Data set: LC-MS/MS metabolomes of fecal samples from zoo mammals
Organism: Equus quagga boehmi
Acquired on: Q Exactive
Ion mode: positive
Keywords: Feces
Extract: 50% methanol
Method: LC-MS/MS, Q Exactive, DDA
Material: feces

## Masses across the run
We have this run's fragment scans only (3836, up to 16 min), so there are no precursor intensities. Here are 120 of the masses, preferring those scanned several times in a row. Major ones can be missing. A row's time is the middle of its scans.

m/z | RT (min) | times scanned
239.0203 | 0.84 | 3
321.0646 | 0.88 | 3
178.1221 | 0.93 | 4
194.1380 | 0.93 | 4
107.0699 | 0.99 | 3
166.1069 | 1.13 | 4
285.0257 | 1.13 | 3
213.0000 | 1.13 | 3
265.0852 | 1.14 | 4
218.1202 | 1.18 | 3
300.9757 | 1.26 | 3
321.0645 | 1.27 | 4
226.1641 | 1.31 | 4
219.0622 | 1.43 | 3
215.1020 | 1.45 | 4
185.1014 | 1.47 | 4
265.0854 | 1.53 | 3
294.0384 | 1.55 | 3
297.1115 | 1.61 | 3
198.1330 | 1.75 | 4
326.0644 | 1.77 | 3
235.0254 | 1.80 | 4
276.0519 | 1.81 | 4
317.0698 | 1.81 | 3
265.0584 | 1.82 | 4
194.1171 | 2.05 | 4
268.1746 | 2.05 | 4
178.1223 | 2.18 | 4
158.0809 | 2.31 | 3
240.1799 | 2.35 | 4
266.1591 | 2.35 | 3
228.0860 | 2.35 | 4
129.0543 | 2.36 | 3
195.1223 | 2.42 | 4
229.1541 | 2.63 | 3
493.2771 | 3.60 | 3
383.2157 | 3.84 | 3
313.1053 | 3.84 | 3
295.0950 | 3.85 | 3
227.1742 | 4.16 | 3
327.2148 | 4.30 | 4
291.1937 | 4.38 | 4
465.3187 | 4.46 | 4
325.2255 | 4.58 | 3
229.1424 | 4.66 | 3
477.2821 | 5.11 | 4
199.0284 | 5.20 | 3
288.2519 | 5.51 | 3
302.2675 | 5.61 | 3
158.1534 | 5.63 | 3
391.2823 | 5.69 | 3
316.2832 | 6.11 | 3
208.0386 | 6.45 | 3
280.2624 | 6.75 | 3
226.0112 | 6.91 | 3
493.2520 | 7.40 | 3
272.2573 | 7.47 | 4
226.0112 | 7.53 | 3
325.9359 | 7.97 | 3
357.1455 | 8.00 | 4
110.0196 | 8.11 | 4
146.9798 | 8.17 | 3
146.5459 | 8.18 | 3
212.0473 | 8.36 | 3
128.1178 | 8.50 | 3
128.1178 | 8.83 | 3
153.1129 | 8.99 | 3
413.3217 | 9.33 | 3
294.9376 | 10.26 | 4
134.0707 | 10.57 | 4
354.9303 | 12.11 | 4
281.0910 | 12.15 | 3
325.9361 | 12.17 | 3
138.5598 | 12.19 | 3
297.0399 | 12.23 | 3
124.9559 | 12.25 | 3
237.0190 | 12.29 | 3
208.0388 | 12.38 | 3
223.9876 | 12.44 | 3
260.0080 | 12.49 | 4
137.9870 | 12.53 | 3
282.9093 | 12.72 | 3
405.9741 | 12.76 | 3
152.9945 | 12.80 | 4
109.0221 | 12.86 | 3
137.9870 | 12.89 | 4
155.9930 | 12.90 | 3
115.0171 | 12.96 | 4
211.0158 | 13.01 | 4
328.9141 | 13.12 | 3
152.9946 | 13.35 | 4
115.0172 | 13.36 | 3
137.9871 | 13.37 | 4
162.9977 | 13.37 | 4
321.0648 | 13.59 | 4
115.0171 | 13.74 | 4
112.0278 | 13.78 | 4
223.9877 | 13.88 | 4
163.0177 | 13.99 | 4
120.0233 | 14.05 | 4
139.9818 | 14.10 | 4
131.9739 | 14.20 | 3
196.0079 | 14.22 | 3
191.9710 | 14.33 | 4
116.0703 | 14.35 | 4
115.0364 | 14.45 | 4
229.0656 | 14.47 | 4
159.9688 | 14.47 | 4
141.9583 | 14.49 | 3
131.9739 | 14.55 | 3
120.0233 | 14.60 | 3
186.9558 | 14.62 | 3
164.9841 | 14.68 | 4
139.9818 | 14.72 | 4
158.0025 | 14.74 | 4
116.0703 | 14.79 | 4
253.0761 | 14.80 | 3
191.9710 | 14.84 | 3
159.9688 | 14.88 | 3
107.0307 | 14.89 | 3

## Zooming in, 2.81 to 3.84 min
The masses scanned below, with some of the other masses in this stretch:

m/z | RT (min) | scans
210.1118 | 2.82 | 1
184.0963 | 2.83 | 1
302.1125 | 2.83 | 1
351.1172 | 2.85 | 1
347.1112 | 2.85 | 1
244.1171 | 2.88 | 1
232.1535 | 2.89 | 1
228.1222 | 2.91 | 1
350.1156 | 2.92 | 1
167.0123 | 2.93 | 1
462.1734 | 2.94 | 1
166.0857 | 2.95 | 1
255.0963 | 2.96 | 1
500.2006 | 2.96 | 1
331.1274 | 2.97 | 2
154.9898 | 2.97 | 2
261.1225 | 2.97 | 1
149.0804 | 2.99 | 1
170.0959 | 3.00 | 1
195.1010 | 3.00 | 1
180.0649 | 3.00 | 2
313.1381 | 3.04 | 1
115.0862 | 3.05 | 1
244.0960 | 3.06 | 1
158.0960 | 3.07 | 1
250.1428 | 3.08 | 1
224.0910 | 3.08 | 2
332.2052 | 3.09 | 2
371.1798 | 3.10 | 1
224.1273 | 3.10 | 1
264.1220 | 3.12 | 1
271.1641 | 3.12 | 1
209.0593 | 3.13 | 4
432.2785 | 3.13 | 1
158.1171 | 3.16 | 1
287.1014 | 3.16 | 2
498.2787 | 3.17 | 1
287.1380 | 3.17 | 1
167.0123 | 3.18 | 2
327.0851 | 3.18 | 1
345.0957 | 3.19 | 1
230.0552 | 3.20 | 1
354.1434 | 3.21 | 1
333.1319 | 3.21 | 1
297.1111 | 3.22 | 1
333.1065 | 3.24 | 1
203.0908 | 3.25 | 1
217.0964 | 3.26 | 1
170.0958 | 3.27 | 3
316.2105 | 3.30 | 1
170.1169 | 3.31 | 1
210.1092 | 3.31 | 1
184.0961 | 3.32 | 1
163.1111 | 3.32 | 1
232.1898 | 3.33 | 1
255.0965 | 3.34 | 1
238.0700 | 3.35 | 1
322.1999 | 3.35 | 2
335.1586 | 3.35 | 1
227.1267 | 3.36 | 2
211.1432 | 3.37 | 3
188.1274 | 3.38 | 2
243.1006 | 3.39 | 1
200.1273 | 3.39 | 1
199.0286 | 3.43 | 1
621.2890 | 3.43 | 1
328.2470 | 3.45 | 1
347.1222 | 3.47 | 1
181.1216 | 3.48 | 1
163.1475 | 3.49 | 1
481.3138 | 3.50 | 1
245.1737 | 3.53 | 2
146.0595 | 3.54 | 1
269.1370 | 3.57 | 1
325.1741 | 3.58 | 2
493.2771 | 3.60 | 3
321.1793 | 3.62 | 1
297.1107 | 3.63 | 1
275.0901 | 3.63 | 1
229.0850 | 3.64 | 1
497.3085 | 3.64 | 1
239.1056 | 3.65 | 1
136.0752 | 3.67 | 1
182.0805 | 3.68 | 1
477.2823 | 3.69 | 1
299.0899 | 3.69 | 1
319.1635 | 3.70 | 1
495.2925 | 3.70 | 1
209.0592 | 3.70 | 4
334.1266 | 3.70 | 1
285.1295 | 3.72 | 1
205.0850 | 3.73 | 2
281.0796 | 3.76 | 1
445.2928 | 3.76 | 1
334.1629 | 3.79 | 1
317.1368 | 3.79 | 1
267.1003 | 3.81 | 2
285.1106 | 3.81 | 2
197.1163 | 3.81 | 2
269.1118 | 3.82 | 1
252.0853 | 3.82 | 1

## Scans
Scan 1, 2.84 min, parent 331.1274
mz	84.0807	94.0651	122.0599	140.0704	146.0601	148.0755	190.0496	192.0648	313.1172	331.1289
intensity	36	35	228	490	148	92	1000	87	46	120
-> Tentative composition C17H19N2O5+.
Peak assignments: 331.1289 = precursor; 313.1172 = C17H17N2O4+ (loss of H2O); 192.0648 = C10H10NO3+; 190.0496 = C10H8NO3+; 148.0755 = C9H10NO+; 146.0601 = C9H8NO+; 140.0704 = C7H10NO2+; 122.0599 = C7H8NO+

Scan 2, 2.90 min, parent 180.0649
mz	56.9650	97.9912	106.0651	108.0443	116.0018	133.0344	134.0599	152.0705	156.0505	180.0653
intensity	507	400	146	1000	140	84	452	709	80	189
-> Composition C9H10NO3+; not identified further.
Peak assignments: 180.0653 = precursor; 152.0705 = C8H10NO2+ (loss of CO); 134.0599 = C8H8NO+ (loss of CH2O2); 108.0443 = C6H6NO+ (loss of C3H4O2); 106.0651 = C7H8N+ (loss of C2H2O3)

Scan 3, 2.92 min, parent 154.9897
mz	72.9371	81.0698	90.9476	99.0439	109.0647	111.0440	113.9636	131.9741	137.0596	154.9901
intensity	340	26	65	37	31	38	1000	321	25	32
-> Likely inorganic or metal-containing ion.

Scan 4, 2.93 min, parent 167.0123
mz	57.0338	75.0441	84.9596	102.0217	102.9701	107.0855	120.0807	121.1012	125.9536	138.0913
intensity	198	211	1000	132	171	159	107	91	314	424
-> Likely inorganic or metal-containing ion. This scan alone may not settle the call.

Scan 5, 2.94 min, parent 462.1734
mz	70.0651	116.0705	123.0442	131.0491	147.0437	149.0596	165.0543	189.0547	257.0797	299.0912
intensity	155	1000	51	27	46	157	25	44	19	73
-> Tentative composition C23H28NO9+.
Peak assignments: 299.0912 = C17H15O5+; 189.0547 = C11H9O3+; 149.0596 = C9H9O2+; 147.0437 = C9H7O2+; 123.0442 = C7H7O2+; 116.0705 = C5H10NO2+; 70.0651 = C4H8N+

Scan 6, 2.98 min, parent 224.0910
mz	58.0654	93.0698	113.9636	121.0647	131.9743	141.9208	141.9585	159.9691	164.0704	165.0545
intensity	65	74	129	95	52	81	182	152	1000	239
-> Tentative composition C11H14NO4+.
Peak assignments: 165.0545 = C9H9O3+ (loss of C2H5NO); 164.0704 = C9H10NO2+ (loss of C2H4O2); 121.0647 = C8H9O+; 93.0698 = C7H9+; 58.0654 = C3H8N+

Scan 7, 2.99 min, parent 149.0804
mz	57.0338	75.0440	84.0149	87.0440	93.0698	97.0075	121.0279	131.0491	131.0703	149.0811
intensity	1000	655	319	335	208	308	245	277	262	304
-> Composition C6H13O4+; not identified further.
Peak assignments: 149.0811 = precursor; 131.0703 = C6H11O3+ (loss of H2O); 87.0440 = C4H7O2+ (loss of C2H6O2); 75.0440 = C3H7O2+ (loss of C3H6O2); 57.0338 = C3H5O+ (loss of C3H8O3)

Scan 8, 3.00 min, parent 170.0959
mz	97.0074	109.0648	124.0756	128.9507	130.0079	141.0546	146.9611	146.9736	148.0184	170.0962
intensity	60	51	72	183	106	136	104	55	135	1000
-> Tentative composition C12H12N+.

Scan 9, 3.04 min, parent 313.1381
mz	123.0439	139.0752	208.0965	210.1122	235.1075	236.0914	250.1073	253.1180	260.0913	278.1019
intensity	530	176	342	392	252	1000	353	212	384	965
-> Tentative composition C14H21N2O6+.
Peak assignments: 278.1019 = C14H16NO5+ (loss of H2O + NH3); 260.0913 = C14H14NO4+ (loss of 2 H2O + NH3); 253.1180 = C12H17N2O4+ (loss of C2H4O2); 250.1073 = C13H16NO4+ (loss of CH5NO2); 236.0914 = C12H14NO4+ (loss of C2H7NO2); 235.1075 = C12H15N2O3+ (loss of C2H6O3); 210.1122 = C11H16NO3+; 208.0965 = C11H14NO3+; 139.0752 = C8H11O2+; 123.0439 = C7H7O2+

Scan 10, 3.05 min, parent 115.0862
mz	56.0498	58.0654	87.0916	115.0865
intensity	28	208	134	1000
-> Tentatively 1,3-Dimethyl-2-imidazolidinone, CN1CCN(C)C1=O (C5H10N2O, [M+H]+).
Peak assignments: 115.0865 = precursor; 87.0916 = C4H11N2+ (loss of CO); 58.0654 = C3H8N+ (loss of C2H3NO); 56.0498 = C3H6N+ (loss of C2H5NO)
Chance of each structure for C5H10N2O [M+H]+: 1,3-Dimethyl-2-imidazolidinone, CN1CCN(C)C1=O (0.68); 1-methylpiperazin-2-one, CN1CCNCC1=O (0.07); something else (0.25)

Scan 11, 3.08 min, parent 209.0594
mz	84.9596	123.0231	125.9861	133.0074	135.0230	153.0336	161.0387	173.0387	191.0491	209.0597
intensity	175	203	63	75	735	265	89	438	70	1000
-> Probably not a sample metabolite as such: calcium adduct ion, CaC8H13N2O2+. This scan alone may not settle the call.

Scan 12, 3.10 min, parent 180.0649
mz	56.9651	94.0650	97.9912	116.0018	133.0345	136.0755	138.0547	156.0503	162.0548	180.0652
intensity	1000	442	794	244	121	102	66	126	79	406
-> Composition C9H10NO3+; not identified further. Some main peaks are unassigned, so the spectrum may be mixed.

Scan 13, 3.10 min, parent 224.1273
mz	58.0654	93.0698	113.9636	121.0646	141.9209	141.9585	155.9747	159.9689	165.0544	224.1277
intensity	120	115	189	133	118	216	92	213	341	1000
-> Composition C12H18NO3+; not identified further. This scan alone may not settle the call.

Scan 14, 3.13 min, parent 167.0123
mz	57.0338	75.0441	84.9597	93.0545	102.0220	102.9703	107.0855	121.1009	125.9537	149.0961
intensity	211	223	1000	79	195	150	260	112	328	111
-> Likely inorganic or metal-containing ion. This scan alone may not settle the call.

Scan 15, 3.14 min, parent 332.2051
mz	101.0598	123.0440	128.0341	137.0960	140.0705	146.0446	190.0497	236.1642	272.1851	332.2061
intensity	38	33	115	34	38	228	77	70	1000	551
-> Likely formula C16H29NO6 ([M+H]+, ion C16H30NO6+).
Peak assignments: 332.2061 = precursor; 272.1851 = C14H26NO4+ (loss of C2H4O2); 236.1642 = C14H22NO2+; 146.0446 = C5H8NO4+; 128.0341 = C5H6NO3+

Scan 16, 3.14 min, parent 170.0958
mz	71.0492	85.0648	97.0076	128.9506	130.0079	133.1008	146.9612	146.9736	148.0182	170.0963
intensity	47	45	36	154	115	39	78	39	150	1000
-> Tentative composition C12H12N+.

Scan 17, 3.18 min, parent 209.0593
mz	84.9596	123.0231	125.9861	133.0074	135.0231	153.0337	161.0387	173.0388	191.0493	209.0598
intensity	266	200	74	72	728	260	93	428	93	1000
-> Probably not a sample metabolite as such: calcium adduct ion, CaC8H13N2O2+. This scan alone may not settle the call.

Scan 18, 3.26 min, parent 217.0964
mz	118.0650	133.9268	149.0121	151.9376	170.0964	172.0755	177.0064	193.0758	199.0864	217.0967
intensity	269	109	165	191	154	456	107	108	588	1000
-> Likely formula C12H12N2O2 ([M+H]+, ion C12H13N2O2+).
Peak assignments: 217.0967 = precursor; 199.0864 = C12H11N2O+ (loss of H2O); 172.0755 = C11H10NO+ (loss of CH3NO); 118.0650 = C8H8N+ (loss of C4H5NO2)
Chance of each structure for C12H12N2O2 [M+H]+: 2-amino-5-(4-amino-3-hydroxyphenyl)phenol, Nc1ccc(-c2ccc(N)c(O)c2)cc1O (0.22); something else (0.78)

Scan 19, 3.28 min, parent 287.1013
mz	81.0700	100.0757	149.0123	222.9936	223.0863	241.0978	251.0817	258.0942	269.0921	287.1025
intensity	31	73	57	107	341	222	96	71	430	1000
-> Likely formula C15H14N2O4 ([M+H]+, ion C15H15N2O4+).
Peak assignments: 287.1025 = precursor; 269.0921 = C15H13N2O3+ (loss of H2O); 251.0817 = C15H11N2O2+ (loss of 2 H2O); 241.0978 = C14H13N2O2+ (loss of CH2O2); 223.0863 = C14H11N2O+ (loss of CH2O2 + H2O); 100.0757 = C5H10NO+; 81.0700 = C6H9+
Chance of each structure for C15H14N2O4 [M+H]+: Nc1ccc(Cc2ccc(N)c(C(=O)O)c2)cc1C(=O)O (0.18); O=C(NC(Cc1ccccc1)C(=O)O)c1ccc[nH]c1=O (0.08); something else (0.74)

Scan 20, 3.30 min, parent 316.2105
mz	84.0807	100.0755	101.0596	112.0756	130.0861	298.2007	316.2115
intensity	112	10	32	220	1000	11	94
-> Likely formula C16H29NO5 ([M+H]+, ion C16H30NO5+).
Peak assignments: 316.2115 = precursor; 130.0861 = C6H12NO2+; 112.0756 = C6H10NO+; 84.0807 = C5H10N+

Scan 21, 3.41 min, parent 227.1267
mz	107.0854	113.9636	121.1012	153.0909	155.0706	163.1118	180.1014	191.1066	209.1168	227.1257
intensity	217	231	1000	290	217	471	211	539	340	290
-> Composition C12H19O4+; not identified further.
Peak assignments: 227.1257 = precursor; 209.1168 = C12H17O3+ (loss of H2O); 191.1066 = C12H15O2+ (loss of 2 H2O); 163.1118 = C11H15O+ (loss of CH2O2 + H2O); 155.0706 = C8H11O3+ (loss of C4H8O); 153.0909 = C9H13O2+ (loss of C3H6O2); 121.1012 = C9H13+; 107.0854 = C8H11+

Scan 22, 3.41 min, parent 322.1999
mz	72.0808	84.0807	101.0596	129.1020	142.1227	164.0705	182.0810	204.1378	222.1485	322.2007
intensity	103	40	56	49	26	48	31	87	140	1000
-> Composition C18H28NO4+; not identified further.
Peak assignments: 322.2007 = precursor; 222.1485 = C13H20NO2+; 204.1378 = C13H18NO+; 182.0810 = C9H12NO3+; 164.0705 = C9H10NO2+; 142.1227 = C8H16NO+; 101.0596 = C5H9O2+; 84.0807 = C5H10N+; 72.0808 = C4H10N+

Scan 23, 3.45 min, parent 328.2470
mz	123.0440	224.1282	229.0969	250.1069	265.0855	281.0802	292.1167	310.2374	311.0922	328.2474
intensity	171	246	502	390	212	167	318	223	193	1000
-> Composition C18H34NO4+; not identified further. This scan alone may not settle the call.

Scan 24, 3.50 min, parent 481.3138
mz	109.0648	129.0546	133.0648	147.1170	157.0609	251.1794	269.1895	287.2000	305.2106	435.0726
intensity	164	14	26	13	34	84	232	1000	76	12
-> Likely formula C27H44O7 ([M+H]+, ion C27H45O7+). Likely class: Steroids and steroid derivatives.
Peak assignments: 305.2106 = C19H29O3+; 287.2000 = C19H27O2+; 251.1794 = C19H23+; 109.0648 = C7H9O+

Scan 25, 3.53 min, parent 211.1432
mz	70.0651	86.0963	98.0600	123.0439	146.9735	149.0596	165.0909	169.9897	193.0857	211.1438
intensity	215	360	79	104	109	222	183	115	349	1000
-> Likely formula C11H18N2O2 ([M+H]+, ion C11H19N2O2+).
Peak assignments: 211.1438 = precursor; 165.0909 = C10H13O2+ (loss of CH6N2); 123.0439 = C7H7O2+ (loss of C4H12N2); 98.0600 = C5H8NO+; 86.0963 = C5H12N+; 70.0651 = C4H8N+
Chance of each structure for C11H18N2O2 [M+H]+: Cyclo(proline-leucine), CC(C)CC1NC(=O)C2CCCN2C1=O (0.14); something else (0.86)

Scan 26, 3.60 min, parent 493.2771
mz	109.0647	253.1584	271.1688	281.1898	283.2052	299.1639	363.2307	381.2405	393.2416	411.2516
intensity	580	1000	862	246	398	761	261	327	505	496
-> Composition C27H41O8+; not identified further.
Peak assignments: 411.2516 = C26H35O4+; 393.2416 = C26H33O3+; 363.2307 = C25H31O2+; 299.1639 = C19H23O3+; 283.2052 = C20H27O+; 281.1898 = C20H25O+; 271.1688 = C18H23O2+; 253.1584 = C18H21O+; 109.0647 = C7H9O+

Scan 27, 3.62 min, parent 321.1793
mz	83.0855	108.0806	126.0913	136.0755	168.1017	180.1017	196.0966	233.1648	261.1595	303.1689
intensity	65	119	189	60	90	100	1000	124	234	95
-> Tentative composition C17H25N2O4+.
Peak assignments: 261.1595 = C15H21N2O2+ (loss of C2H4O2); 233.1648 = C14H21N2O+ (loss of C3H4O3); 196.0966 = C10H14NO3+; 180.1017 = C10H14NO2+; 168.1017 = C9H14NO2+; 136.0755 = C8H10NO+; 126.0913 = C7H12NO+; 108.0806 = C7H10N+; 83.0855 = C6H11+

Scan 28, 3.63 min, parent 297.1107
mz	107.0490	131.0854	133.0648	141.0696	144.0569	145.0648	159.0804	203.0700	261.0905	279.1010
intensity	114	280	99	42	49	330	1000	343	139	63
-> Composition C18H17O4+; not identified further.
Peak assignments: 279.1010 = C18H15O3+ (loss of H2O); 261.0905 = C18H13O2+ (loss of 2 H2O); 203.0700 = C12H11O3+ (loss of C6H6O); 159.0804 = C11H11O+; 145.0648 = C10H9O+; 141.0696 = C11H9+; 133.0648 = C9H9O+; 131.0854 = C10H11+; 107.0490 = C7H7O+

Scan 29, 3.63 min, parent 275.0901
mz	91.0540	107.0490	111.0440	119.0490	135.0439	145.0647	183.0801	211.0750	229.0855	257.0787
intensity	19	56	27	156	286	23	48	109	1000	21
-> Likely formula C15H14O5 ([M+H]+, ion C15H15O5+). Likely class: Stilbenes.
Peak assignments: 229.0855 = C14H13O3+ (loss of CH2O2); 211.0750 = C14H11O2+ (loss of CH2O2 + H2O); 183.0801 = C13H11O+ (loss of C2H4O4); 135.0439 = C8H7O2+; 119.0490 = C8H7O+; 107.0490 = C7H7O+

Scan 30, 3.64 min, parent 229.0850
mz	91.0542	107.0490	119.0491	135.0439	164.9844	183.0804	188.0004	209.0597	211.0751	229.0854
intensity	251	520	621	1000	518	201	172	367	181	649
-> Tentative: Resveratrol (C14H12O3, [M+H]+), Oc1ccc(C=Cc2cc(O)cc(O)c2)cc1, or a close isomer. (Stilbenes).
Peak assignments: 229.0854 = precursor; 211.0751 = C14H11O2+ (loss of H2O); 183.0804 = C13H11O+ (loss of CH2O2); 135.0439 = C8H7O2+ (loss of C6H6O); 119.0491 = C8H7O+; 107.0490 = C7H7O+; 91.0542 = C7H7+

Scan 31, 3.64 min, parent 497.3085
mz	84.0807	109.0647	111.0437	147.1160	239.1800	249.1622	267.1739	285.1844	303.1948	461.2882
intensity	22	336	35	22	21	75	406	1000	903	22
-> Likely formula C27H44O8 ([M+H]+, ion C27H45O8+).
Peak assignments: 303.1948 = C19H27O3+; 267.1739 = C19H23O+; 109.0647 = C7H9O+

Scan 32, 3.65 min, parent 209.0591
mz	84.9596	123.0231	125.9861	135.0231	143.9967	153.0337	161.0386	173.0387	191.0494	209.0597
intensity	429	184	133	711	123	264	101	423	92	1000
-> Composition C14H9O2+; not identified further. May be an in-source fragment.

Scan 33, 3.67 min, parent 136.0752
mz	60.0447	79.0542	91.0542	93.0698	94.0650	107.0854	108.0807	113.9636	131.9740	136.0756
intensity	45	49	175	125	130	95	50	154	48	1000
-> Composition C8H10NO+; not identified further.
Peak assignments: 136.0756 = precursor; 108.0807 = C7H10N+ (loss of CO); 94.0650 = C6H8N+ (loss of C2H2O); 93.0698 = C7H9+ (loss of HNCO); 91.0542 = C7H7+ (loss of CH3NO); 79.0542 = C6H7+ (loss of C2H3NO); 60.0447 = C2H6NO+ (loss of C6H4)

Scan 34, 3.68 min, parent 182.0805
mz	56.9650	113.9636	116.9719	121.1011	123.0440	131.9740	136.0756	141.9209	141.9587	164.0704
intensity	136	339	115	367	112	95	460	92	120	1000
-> Tentative composition C9H12NO3+.
Peak assignments: 164.0704 = C9H10NO2+ (loss of H2O); 136.0756 = C8H10NO+ (loss of CH2O2); 123.0440 = C7H7O2+ (loss of C2H5NO)

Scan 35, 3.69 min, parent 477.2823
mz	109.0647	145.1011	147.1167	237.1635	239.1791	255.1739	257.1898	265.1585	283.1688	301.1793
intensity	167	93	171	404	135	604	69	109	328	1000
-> Composition C27H41O7+; not identified further.
Peak assignments: 301.1793 = C19H25O3+; 283.1688 = C19H23O2+; 257.1898 = C18H25O+; 255.1739 = C18H23O+; 239.1791 = C18H23+; 237.1635 = C18H21+; 147.1167 = C11H15+; 145.1011 = C11H13+; 109.0647 = C7H9O+

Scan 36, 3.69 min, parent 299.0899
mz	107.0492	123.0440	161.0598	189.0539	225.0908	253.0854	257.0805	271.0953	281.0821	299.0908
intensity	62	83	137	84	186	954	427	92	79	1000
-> Composition C17H15O5+; not identified further.
Peak assignments: 299.0908 = precursor; 257.0805 = C15H13O4+ (loss of C2H2O); 253.0854 = C16H13O3+ (loss of CH2O2); 225.0908 = C15H13O2+ (loss of C2H2O3); 189.0539 = C11H9O3+; 161.0598 = C10H9O2+; 123.0440 = C7H7O2+; 107.0492 = C7H7O+

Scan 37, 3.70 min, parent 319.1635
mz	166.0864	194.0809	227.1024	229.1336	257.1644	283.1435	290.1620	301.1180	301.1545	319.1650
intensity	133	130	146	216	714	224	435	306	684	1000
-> Tentative composition C17H23N2O4+.
Peak assignments: 319.1650 = precursor; 301.1545 = C17H21N2O3+ (loss of H2O); 290.1620 = C16H22N2O3+•; 283.1435 = C17H19N2O2+ (loss of 2 H2O); 257.1644 = C16H21N2O+ (loss of CH2O3); 229.1336 = C14H17N2O+ (loss of C3H6O3); 227.1024 = C10H15N2O4+ (loss of C7H8); 194.0809 = C10H12NO3+; 166.0864 = C9H12NO2+

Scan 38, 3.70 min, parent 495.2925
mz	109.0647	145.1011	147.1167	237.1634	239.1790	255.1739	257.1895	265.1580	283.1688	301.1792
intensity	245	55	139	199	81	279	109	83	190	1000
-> Likely formula C27H42O8 ([M+H]+, ion C27H43O8+).
Peak assignments: 301.1792 = C19H25O3+; 265.1580 = C19H21O+; 257.1895 = C18H25O+; 255.1739 = C18H23O+; 239.1790 = C18H23+; 237.1634 = C18H21+; 147.1167 = C11H15+; 145.1011 = C11H13+; 109.0647 = C7H9O+

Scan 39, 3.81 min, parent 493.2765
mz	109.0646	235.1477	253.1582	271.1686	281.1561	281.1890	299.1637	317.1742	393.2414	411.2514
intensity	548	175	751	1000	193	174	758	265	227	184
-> Likely formula C27H40O8 ([M+H]+, ion C27H41O8+).
Peak assignments: 411.2514 = C26H35O4+; 393.2414 = C26H33O3+; 317.1742 = C19H25O4+; 299.1637 = C19H23O3+; 281.1890 = C20H25O+; 271.1686 = C18H23O2+; 253.1582 = C18H21O+; 235.1477 = C18H19+; 109.0646 = C7H9O+

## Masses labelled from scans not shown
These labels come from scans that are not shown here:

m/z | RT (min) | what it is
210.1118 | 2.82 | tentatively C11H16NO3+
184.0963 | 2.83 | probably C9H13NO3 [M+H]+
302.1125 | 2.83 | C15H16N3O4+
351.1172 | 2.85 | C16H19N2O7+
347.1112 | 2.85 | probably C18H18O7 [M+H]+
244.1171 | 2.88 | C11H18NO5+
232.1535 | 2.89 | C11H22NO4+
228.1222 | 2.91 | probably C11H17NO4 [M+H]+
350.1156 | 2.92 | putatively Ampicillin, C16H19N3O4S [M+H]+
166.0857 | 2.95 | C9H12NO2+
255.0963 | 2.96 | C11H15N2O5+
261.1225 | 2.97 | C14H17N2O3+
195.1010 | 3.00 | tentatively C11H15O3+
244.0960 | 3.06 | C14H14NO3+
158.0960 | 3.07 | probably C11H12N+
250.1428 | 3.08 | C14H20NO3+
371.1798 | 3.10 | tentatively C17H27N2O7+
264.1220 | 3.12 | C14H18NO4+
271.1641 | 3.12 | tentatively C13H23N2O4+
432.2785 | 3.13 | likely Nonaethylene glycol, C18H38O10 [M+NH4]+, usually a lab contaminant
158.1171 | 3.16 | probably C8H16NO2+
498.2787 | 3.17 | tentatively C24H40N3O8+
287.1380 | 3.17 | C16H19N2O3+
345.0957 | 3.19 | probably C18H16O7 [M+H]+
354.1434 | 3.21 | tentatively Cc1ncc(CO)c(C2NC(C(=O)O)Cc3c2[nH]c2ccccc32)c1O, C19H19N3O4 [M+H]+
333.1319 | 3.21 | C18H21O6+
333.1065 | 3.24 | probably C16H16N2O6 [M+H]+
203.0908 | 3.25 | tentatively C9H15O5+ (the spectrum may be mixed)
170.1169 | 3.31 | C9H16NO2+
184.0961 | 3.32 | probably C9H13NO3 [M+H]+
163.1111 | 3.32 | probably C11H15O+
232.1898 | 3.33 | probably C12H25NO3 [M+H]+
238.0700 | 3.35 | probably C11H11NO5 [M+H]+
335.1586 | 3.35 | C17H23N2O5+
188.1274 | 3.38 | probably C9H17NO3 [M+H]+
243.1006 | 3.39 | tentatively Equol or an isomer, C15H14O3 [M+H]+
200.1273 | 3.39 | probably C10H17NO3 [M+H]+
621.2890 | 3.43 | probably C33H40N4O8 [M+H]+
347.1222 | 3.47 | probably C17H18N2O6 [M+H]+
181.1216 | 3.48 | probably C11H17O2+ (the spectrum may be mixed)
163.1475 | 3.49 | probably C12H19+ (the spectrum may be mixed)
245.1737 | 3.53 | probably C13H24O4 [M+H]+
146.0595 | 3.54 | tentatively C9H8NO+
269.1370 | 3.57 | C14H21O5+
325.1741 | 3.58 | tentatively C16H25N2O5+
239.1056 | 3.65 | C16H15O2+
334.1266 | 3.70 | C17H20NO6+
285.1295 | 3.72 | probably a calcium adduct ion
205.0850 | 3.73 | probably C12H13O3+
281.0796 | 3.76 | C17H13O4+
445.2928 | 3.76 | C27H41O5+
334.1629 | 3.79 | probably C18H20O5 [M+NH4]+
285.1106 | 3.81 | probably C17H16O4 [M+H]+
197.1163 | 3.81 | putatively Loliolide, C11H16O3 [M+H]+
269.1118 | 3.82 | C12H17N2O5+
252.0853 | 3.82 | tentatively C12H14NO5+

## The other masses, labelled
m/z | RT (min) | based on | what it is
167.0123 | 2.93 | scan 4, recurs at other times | probably an inorganic or metal-containing ion (perhaps background, or a peak's tail)
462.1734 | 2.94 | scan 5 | tentatively C23H28NO9+
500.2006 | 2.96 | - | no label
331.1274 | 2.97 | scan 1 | tentatively C17H19N2O5+
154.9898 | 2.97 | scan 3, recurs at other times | probably an inorganic or metal-containing ion (perhaps background, or a peak's tail)
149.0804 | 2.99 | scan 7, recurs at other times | C6H13O4+ (perhaps background, or a peak's tail)
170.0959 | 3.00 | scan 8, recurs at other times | tentatively C12H12N+ (perhaps background, or a peak's tail)
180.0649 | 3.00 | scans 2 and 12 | C9H10NO3+
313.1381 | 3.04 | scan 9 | tentatively C14H21N2O6+
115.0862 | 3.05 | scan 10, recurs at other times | tentatively 1,3-Dimethyl-2-imidazolidinone, C5H10N2O [M+H]+ (perhaps background, or a peak's tail)
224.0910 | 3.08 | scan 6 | tentatively C11H14NO4+
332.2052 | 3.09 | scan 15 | probably C16H29NO6 [M+H]+
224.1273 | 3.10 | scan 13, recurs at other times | probably C12H18NO3+ (perhaps background, or a peak's tail)
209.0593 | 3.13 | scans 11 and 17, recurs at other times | probably a calcium adduct ion (perhaps background, or a peak's tail)
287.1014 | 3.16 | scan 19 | probably C15H14N2O4 [M+H]+
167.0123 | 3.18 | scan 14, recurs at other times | probably an inorganic or metal-containing ion (perhaps background, or a peak's tail)
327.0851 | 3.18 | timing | probably [M+H-H2O]+ of the molecule that gives 345.0957 (C18H16O7)
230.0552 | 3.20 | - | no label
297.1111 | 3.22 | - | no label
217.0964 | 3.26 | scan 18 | probably C12H12N2O2 [M+H]+
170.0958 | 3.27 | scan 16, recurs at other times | tentatively C12H12N+ (perhaps background, or a peak's tail)
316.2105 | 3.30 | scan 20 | probably C16H29NO5 [M+H]+
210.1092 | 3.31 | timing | probably [M+Na]+ of the molecule that gives 188.1274 (C9H17NO3)
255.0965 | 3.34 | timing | probably [M+NH4]+ of the molecule that gives 238.0700 (C11H11NO5)
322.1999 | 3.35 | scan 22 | C18H28NO4+
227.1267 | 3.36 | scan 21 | C12H19O4+
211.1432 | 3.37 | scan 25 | probably C11H18N2O2 [M+H]+
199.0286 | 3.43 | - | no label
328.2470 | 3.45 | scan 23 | probably C18H34NO4+
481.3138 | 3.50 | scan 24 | probably C27H44O7 [M+H]+
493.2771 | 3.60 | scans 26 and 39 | probably C27H40O8 [M+H]+
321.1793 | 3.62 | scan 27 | tentatively C17H25N2O4+
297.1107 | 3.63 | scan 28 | C18H17O4+
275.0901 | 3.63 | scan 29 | probably C15H14O5 [M+H]+
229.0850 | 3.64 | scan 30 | tentatively Resveratrol or an isomer, C14H12O3 [M+H]+
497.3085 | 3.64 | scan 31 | probably C27H44O8 [M+H]+
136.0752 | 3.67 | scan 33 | C8H10NO+
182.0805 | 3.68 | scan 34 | tentatively C9H12NO3+
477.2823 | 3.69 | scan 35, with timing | probably [M+H-H2O]+ of the molecule that gives 495.2925 (C27H42O8)
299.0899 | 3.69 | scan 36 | C17H15O5+
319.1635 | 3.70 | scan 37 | tentatively C17H23N2O4+
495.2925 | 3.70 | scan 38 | probably C27H42O8 [M+H]+
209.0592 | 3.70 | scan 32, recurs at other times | probably C14H9O2+ (perhaps background, or a peak's tail)
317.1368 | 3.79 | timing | probably [M+H]+ of the molecule that gives 334.1629 (C18H20O5)
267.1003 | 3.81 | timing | probably [M+H-H2O]+ of the molecule that gives 285.1106 (C17H16O4)

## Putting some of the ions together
- At 3.19 min, 2 masses probably come from one molecule, C18H16O7: 345.0957 [M+H]+ and 327.0851 [M+H-H2O]+.
- At 3.35 min, 2 masses probably come from one molecule, C11H11NO5: 238.0700 [M+H]+ and 255.0965 [M+NH4]+.
- At 3.38 min, 2 masses probably come from one molecule, C9H17NO3: 188.1274 [M+H]+ and 210.1092 [M+Na]+.
- At 3.70 min, 2 masses probably come from one molecule, C27H42O8: 495.2925 [M+H]+ and 477.2823 [M+H-H2O]+.
- At 3.79 min, 2 masses probably come from one molecule, C18H20O5: 334.1629 [M+NH4]+ and 317.1368 [M+H]+.
- At 3.81 min, 2 masses probably come from one molecule, C17H16O4: 285.1106 [M+H]+ and 267.1003 [M+H-H2O]+.